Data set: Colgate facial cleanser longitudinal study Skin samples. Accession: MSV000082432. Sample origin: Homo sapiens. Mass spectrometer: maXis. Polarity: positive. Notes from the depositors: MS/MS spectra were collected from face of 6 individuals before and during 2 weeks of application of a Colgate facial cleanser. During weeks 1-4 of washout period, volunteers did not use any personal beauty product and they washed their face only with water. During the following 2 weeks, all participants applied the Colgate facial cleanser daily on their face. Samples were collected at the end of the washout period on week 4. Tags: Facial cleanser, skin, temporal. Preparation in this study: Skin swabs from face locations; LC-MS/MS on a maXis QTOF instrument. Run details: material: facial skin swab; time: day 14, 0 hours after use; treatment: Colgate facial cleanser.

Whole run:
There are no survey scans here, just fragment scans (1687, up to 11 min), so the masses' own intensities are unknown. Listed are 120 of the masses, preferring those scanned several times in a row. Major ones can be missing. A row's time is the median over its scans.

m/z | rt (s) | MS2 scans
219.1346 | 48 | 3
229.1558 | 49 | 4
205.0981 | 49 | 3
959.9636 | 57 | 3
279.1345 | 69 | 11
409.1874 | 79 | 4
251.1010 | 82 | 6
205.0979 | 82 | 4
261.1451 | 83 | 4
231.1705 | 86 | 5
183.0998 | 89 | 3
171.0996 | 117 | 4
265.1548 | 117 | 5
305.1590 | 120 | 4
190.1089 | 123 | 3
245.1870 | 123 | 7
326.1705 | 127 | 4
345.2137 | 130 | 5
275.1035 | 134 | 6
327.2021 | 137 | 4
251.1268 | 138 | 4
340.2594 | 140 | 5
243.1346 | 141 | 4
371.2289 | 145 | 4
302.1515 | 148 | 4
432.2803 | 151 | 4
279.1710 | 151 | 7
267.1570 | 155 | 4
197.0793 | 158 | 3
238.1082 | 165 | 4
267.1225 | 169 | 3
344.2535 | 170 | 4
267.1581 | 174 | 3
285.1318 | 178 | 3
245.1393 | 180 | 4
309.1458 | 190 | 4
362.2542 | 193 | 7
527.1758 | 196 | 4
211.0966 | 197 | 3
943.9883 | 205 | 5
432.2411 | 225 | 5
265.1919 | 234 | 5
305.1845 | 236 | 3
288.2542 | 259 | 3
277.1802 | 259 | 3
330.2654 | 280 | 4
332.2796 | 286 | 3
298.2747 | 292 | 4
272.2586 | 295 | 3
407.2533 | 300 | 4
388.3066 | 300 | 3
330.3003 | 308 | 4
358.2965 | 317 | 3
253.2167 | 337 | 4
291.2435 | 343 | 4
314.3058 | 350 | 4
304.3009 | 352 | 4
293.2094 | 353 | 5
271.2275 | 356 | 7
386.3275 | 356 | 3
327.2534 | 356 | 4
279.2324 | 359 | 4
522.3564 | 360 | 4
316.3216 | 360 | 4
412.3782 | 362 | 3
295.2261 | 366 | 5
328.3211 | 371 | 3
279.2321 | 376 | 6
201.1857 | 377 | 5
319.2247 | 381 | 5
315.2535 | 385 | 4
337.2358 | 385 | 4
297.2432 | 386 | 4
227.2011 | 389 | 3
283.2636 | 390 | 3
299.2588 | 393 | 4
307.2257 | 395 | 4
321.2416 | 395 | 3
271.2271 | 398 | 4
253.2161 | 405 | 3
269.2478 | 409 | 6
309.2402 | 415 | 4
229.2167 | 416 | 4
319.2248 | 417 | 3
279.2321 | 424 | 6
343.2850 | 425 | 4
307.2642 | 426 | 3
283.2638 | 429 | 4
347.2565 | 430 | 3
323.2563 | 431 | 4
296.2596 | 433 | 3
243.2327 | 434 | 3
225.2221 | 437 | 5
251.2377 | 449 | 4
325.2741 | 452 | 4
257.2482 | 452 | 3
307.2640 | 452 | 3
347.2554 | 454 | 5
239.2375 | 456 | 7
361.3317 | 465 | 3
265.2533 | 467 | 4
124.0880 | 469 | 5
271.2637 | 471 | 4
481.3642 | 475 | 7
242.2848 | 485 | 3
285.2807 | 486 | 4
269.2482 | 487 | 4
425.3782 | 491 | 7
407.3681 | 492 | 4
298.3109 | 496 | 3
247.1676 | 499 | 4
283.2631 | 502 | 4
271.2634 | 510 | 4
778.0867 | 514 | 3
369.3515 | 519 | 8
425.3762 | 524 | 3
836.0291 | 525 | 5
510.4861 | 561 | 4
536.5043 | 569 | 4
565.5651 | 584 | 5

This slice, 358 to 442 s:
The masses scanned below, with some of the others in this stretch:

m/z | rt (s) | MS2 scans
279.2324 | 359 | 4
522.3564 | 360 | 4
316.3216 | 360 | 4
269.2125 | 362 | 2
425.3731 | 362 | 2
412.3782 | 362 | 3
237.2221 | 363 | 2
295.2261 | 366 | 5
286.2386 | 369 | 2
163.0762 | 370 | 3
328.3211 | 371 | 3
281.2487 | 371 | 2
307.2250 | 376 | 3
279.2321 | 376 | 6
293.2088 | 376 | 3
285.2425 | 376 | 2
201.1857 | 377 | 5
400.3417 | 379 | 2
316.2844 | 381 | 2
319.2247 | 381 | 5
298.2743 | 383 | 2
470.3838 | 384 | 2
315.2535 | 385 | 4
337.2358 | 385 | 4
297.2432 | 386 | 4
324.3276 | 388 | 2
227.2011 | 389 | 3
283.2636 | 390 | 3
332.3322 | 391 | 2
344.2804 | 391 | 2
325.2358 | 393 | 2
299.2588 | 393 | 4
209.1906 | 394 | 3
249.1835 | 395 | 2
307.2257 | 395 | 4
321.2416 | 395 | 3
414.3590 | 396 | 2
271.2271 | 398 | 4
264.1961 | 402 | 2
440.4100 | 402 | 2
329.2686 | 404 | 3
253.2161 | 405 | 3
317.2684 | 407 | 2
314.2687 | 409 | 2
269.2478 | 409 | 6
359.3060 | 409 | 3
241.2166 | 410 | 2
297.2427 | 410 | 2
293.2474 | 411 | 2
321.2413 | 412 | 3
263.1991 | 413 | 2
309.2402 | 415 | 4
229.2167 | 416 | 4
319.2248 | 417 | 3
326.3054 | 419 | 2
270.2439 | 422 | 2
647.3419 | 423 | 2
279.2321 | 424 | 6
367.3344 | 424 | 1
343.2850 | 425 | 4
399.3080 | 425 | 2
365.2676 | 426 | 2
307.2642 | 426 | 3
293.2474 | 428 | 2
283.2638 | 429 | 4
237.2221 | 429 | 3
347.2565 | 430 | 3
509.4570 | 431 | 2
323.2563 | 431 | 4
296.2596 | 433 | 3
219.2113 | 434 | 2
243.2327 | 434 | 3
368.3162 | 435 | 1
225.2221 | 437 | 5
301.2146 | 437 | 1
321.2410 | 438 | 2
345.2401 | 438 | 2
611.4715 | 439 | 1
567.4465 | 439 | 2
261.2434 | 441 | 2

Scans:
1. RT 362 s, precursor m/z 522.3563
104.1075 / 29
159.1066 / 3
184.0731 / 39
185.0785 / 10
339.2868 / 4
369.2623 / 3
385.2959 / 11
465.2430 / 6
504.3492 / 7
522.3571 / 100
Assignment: LPC 18:1, C26H52NO7P, [M+H]+; lysophosphatidylcholine by its class-specific fragments.
Peak assignments: 104.1075 = C5H14NO+ | 184.0731 = C5H15NO4P+ | 339.2868 = C21H39O3+ | 522.3571 = C26H53NO7P+ precursor

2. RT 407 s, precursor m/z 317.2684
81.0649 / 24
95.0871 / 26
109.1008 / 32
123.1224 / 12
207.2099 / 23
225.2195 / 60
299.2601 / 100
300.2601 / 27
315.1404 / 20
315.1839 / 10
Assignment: Ion C18H37O4+, likely [M+H]+ of C18H36O4; structure open. Confidence 0.97.
Peak assignments: 109.1008 = C8H13+ | 207.2099 = C15H27+ | 225.2195 = C15H29O+ | 299.2601 = C18H35O3+

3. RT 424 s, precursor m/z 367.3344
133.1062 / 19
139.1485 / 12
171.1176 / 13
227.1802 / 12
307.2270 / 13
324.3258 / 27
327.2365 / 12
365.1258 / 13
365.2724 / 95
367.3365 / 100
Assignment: Fragments with one fitting formula: 171.1176 C13H15+, 139.1485 C10H19+. No formula scored well. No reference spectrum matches.

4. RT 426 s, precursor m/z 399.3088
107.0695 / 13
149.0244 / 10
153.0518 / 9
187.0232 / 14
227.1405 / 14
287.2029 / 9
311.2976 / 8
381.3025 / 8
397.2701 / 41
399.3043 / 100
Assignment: Ion formula probably C21H44NaO5+. This ion alone may not settle the call.

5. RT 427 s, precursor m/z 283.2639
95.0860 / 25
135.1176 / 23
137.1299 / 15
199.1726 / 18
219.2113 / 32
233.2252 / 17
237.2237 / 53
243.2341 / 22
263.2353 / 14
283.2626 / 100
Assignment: Ion formula probably C18H35O2+.

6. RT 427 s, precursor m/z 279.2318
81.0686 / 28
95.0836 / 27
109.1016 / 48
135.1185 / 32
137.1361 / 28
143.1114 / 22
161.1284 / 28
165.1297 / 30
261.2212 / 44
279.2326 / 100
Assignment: The ion is C18H31O2+. Some main peaks are unassigned, so the spectrum may be mixed.

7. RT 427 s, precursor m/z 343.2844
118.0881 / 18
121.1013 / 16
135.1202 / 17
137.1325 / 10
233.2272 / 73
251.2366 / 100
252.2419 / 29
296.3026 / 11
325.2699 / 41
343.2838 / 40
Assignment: Ion C20H39O4+, likely [M+H]+ of C20H38O4; structure open. Confidence 0.91. Likely class: Glycerolipids.
Peak assignments: 121.1013 = C9H13+ | 137.1325 = C10H17+ | 233.2272 = C17H29+ | 251.2366 = C17H31O+ | 343.2838 = C20H39O4+ precursor

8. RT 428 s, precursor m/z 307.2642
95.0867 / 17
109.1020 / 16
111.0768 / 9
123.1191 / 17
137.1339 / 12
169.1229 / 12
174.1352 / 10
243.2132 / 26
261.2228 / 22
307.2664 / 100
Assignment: Losses from the precursor: C2H6O to 261.2228. Fragments with one fitting formula: 169.1229 C10H17O2+, 109.1020 C8H13+, 95.0867 C7H11+. No formula scored well. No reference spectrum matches.

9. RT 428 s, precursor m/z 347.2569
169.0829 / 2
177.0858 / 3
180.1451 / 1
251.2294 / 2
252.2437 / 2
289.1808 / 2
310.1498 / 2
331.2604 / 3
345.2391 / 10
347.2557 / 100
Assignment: Ion formula probably C20H36NaO3+. This ion alone may not settle the call.

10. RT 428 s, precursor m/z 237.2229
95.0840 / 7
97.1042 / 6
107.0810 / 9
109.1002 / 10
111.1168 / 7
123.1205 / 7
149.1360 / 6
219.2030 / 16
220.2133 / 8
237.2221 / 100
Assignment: The ion is C16H29O+. This scan alone may not settle the call.

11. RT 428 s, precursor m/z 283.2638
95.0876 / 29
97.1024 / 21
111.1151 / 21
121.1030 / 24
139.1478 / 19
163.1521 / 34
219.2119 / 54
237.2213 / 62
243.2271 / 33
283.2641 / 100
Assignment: The ion is C18H35O2+. This scan alone may not settle the call.

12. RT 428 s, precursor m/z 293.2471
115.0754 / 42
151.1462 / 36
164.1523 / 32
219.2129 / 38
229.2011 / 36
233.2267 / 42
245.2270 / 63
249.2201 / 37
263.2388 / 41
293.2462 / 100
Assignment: Ion C19H33O2+, likely [M+H]+ of C19H32O2; structure open.

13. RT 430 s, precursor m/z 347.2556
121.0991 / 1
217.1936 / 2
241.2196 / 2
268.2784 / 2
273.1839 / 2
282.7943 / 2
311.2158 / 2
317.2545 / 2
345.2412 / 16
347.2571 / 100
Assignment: The ion is C20H36NaO3+. This ion alone may not settle the call.

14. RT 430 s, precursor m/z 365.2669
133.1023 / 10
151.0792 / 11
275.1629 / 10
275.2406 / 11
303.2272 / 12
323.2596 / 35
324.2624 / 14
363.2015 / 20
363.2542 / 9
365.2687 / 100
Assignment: Appears at about the same time as scan 7, and the two masses fit one molecule, C20H38O4, as [M+H]+ there and [M+Na]+ here. From this scan alone: Ion formula probably C22H37O4+. This scan alone may not settle the call.

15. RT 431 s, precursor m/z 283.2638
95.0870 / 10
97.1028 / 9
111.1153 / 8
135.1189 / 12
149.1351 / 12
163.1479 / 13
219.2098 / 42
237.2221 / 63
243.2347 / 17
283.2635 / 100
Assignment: Probably FA 16:1 ethyl ester, C18H34O2, as [M+H]+. This scan alone may not settle the call. Confidence 0.70.
Peak assignments: 219.2098 = C16H27+ | 237.2221 = C16H29O+ | 283.2635 = C18H35O2+ precursor

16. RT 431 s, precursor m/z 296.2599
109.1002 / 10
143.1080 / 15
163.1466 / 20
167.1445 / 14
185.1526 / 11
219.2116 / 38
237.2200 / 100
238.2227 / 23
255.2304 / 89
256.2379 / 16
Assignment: Ion formula probably C18H34NO2+. This ion alone may not settle the call. Confidence 0.62.
Peak assignments: 109.1002 = C8H13+ | 163.1466 = C12H19+ | 185.1526 = C11H21O2+ | 219.2116 = C16H27+ | 237.2200 = C16H29O+ | 255.2304 = C16H31O2+

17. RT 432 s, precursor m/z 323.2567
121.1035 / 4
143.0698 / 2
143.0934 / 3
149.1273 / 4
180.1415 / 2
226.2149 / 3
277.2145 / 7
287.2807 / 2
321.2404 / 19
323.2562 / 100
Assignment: Ion formula probably C20H35O3+.

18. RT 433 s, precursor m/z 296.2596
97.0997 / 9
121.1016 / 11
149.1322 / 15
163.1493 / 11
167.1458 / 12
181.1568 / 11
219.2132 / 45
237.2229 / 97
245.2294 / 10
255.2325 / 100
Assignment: Ion formula probably C18H34NO2+. This scan alone may not settle the call.

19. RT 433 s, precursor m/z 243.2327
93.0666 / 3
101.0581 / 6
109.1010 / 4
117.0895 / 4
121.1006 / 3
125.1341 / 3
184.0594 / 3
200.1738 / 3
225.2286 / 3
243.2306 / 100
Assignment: Ion formula probably C15H31O2+.

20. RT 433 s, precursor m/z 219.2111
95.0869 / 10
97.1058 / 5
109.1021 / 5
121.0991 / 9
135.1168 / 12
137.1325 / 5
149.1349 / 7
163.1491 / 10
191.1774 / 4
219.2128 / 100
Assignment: Losses from the precursor: C4H8 to 163.1491. Fragments with one fitting formula: 163.1491 C12H19+, 137.1325 C10H17+, 135.1168 C10H15+, 109.1021 C8H13+. No formula scored well. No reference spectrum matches.

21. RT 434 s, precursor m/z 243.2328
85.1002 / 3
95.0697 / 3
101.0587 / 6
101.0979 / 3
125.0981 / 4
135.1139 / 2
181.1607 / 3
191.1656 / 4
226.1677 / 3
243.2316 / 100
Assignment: The ion is C15H31O2+. This scan alone may not settle the call.

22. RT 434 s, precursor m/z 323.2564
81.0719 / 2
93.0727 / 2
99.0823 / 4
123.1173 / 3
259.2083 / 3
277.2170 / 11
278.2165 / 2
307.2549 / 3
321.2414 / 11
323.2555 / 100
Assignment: Ion formula probably C20H35O3+.

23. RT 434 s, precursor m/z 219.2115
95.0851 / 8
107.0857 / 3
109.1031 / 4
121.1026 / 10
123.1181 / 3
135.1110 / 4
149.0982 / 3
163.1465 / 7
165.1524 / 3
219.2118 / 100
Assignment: Ion formula probably C16H27+.

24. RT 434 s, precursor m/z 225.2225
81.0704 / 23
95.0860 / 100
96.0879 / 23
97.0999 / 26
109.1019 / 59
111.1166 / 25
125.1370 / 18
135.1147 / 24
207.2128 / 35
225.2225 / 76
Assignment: Ion formula probably C15H29O+. This scan alone may not settle the call. Confidence 0.89.
Peak assignments: 81.0704 = C6H9+ | 95.0860 = C7H11+ | 97.0999 = C7H13+ | 109.1019 = C8H13+ | 111.1166 = C8H15+ | 225.2225 = C15H29O+ precursor

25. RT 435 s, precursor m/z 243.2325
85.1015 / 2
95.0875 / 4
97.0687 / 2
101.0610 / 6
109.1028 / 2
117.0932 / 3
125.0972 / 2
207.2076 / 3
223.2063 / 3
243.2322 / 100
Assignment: Ion formula probably C15H31O2+.

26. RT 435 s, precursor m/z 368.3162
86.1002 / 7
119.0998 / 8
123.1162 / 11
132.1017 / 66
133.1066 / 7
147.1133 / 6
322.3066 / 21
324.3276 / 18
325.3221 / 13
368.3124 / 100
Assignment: Ion C22H42NO3+, likely [M+H]+ of C22H41NO3; structure open. Confidence 0.82. Likely class: Carboxylic acids and derivatives.
Peak assignments: 123.1162 = C9H15+ | 132.1017 = C6H14NO2+ | 324.3276 = C21H42NO+ | 368.3124 = C22H42NO3+ precursor

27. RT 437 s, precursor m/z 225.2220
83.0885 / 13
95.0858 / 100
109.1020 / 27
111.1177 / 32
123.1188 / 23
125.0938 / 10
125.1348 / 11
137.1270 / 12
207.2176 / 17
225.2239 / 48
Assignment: The ion is C15H29O+. This scan alone may not settle the call. Confidence 0.98.
Peak assignments: 95.0858 = C7H11+ | 109.1020 = C8H13+ | 111.1177 = C8H15+

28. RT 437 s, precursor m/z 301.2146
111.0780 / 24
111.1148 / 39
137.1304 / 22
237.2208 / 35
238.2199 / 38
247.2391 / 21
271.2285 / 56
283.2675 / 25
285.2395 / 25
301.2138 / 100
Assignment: Ion formula probably C20H29O2+. This scan alone may not settle the call. Some main peaks are unassigned, so the spectrum may be mixed.

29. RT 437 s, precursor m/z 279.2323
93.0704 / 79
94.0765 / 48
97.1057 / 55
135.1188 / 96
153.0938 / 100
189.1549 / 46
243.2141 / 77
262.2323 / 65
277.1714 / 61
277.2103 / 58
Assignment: Fragments with one fitting formula: 93.0704 C7H9+. No formula scored well. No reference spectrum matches.

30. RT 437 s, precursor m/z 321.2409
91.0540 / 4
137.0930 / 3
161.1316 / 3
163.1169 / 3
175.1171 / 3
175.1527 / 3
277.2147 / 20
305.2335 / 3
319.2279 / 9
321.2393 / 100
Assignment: Ion formula probably C20H33O3+.

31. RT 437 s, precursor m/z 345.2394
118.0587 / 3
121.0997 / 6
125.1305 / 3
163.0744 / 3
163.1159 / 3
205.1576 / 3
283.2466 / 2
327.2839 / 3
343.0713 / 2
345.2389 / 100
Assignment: The ion is C20H34NaO3+. This ion alone may not settle the call.

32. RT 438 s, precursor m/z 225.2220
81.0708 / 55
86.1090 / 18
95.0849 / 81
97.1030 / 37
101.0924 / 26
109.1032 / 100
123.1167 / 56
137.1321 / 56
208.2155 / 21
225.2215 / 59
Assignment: Ion C15H29O+, likely [M+H]+ of C15H28O; structure open. Confidence 0.78.
Peak assignments: 81.0708 = C6H9+ | 95.0849 = C7H11+ | 123.1167 = C9H15+ | 137.1321 = C10H17+ | 225.2215 = C15H29O+ precursor

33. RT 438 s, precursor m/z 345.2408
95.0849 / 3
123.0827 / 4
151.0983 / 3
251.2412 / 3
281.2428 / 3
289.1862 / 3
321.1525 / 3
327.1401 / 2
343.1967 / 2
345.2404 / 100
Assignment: Ion formula probably C20H34NaO3+. This ion alone may not settle the call.

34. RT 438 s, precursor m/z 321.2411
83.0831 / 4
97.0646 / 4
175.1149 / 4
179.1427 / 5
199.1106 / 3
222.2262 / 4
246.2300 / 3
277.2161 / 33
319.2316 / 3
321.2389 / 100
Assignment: Ion formula probably C20H33O3+. Confidence 0.88.
Peak assignments: 97.0646 = C6H9O+ | 179.1427 = C12H19O+ | 277.2161 = C18H29O2+ | 321.2389 = C20H33O3+ precursor

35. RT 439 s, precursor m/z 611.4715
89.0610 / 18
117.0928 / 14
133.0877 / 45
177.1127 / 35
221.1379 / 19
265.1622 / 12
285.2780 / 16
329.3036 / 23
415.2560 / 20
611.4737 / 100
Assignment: The ion is C32H67O10+. Confidence 0.96. Likely class: Organooxygen compounds.
Peak assignments: 177.1127 = C8H17O4+ | 221.1379 = C10H21O5+ | 265.1622 = C12H25O6+ | 285.2780 = C18H37O2+ | 329.3036 = C20H41O3+ | 415.2560 = C18H39O10+ | 611.4737 = C32H67O10+ precursor

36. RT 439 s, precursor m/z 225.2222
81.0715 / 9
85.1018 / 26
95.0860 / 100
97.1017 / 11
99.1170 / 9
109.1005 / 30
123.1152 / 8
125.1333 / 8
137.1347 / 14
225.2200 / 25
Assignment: The ion is C15H29O+. This scan alone may not settle the call. Confidence 0.91.
Candidates for C15H30O2 [M+H-H2O]+, with the chance of each: 13% Pentadecanoic acid, CCCCCCCCCCCCCCC(=O)O | 87% not listed
Peak assignments: 85.1018 = C6H13+ | 95.0860 = C7H11+ | 97.1017 = C7H13+ | 99.1170 = C7H15+ | 109.1005 = C8H13+ | 125.1333 = C9H17+ | 225.2200 = C15H29O+ precursor

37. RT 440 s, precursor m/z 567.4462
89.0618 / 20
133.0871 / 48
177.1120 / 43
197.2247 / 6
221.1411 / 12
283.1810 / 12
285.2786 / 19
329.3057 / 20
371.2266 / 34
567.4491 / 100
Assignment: Ion C30H63O9+, likely [M+H]+ of C30H62O9; structure open. Confidence 0.89. Likely class: Organooxygen compounds. This scan alone may not settle the call.
Candidates for C30H62O9 [M+H]+, with the chance of each: 35% CCCCCCCCCCCCCCOCCOCCOCCOCCOCCOCCOCCOCCO | 65% not listed
Peak assignments: 133.0871 = C6H13O3+ | 177.1120 = C8H17O4+ | 197.2247 = C14H29+ | 285.2786 = C18H37O2+ | 329.3057 = C20H41O3+ | 371.2266 = C16H35O9+ | 567.4491 = C30H63O9+ precursor

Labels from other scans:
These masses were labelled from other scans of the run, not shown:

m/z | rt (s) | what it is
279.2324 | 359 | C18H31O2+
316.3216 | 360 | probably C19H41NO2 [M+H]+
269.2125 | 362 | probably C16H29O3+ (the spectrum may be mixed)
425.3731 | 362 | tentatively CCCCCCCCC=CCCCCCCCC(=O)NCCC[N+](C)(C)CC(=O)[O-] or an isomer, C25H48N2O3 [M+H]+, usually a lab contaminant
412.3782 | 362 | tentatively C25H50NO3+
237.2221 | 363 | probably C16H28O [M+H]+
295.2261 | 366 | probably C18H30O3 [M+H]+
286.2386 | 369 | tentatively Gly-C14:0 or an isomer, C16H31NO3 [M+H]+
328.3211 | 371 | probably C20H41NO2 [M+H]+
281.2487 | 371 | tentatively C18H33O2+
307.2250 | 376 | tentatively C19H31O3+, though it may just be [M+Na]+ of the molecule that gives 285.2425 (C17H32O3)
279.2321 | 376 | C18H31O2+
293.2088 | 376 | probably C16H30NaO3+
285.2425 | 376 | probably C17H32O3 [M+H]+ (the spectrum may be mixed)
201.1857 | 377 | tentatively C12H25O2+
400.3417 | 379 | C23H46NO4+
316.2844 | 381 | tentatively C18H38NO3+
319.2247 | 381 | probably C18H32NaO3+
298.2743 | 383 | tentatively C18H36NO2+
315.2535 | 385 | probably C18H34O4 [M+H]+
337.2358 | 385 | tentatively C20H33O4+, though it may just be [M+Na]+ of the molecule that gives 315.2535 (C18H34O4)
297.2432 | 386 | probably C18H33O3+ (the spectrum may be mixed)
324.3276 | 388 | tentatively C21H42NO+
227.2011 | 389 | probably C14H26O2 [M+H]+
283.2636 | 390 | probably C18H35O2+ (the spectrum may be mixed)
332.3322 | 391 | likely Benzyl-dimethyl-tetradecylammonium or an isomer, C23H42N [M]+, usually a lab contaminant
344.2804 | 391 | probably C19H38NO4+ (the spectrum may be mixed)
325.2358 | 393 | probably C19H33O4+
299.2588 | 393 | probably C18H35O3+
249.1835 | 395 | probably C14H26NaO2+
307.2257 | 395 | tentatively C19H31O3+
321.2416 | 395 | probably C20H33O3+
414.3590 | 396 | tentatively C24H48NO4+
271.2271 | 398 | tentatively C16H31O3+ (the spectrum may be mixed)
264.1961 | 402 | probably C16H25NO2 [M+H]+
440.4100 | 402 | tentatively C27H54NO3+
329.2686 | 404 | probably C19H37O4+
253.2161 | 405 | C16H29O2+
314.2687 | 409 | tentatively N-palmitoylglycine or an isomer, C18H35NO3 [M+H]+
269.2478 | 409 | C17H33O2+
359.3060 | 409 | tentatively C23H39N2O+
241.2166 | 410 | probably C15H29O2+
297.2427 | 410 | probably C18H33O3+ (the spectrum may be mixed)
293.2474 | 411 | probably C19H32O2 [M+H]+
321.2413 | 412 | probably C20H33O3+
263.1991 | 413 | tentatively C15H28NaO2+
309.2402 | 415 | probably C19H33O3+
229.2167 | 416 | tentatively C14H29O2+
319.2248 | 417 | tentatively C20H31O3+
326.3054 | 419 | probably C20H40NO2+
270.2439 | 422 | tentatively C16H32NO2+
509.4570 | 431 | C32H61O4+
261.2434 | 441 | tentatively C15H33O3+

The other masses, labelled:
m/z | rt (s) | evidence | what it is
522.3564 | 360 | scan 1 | LPC 18:1, C26H52NO7P [M+H]+
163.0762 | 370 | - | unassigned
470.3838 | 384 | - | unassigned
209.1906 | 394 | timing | probably [M+H-H2O]+ of the molecule that gives 227.2011 (C14H26O2)
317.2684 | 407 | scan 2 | probably C18H36O4 [M+H]+
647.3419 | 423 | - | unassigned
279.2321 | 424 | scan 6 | probably C18H31O2+ (the spectrum may be mixed)
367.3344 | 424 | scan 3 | unassigned
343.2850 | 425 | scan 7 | probably C20H38O4 [M+H]+
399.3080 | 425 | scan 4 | tentatively C21H44NaO5+
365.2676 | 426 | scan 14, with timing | tentatively C22H37O4+, though it may just be [M+Na]+ of the molecule that gives 343.2850 (C20H38O4)
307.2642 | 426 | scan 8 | unassigned
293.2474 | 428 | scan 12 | probably C19H32O2 [M+H]+
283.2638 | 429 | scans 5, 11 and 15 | likely FA 16:1 ethyl ester, C18H34O2 [M+H]+
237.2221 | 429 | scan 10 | probably C16H29O+
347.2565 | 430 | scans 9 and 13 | tentatively C20H36NaO3+
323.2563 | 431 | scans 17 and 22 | tentatively C20H35O3+
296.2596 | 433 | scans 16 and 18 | tentatively C18H34NO2+
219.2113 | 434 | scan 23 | tentatively C16H27+
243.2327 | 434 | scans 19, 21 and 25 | tentatively C15H31O2+
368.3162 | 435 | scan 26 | probably C22H41NO3 [M+H]+
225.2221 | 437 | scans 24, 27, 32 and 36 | probably C15H28O [M+H]+
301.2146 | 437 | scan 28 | tentatively C20H29O2+ (the spectrum may be mixed)
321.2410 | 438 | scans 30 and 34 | tentatively C20H33O3+
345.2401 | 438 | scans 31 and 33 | probably C20H34NaO3+
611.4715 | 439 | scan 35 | C32H67O10+
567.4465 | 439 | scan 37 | probably C30H62O9 [M+H]+

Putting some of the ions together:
- At 389 s, 2 masses probably come from one molecule, C14H26O2: 227.2011 [M+H]+ and 209.1906 [M+H-H2O]+.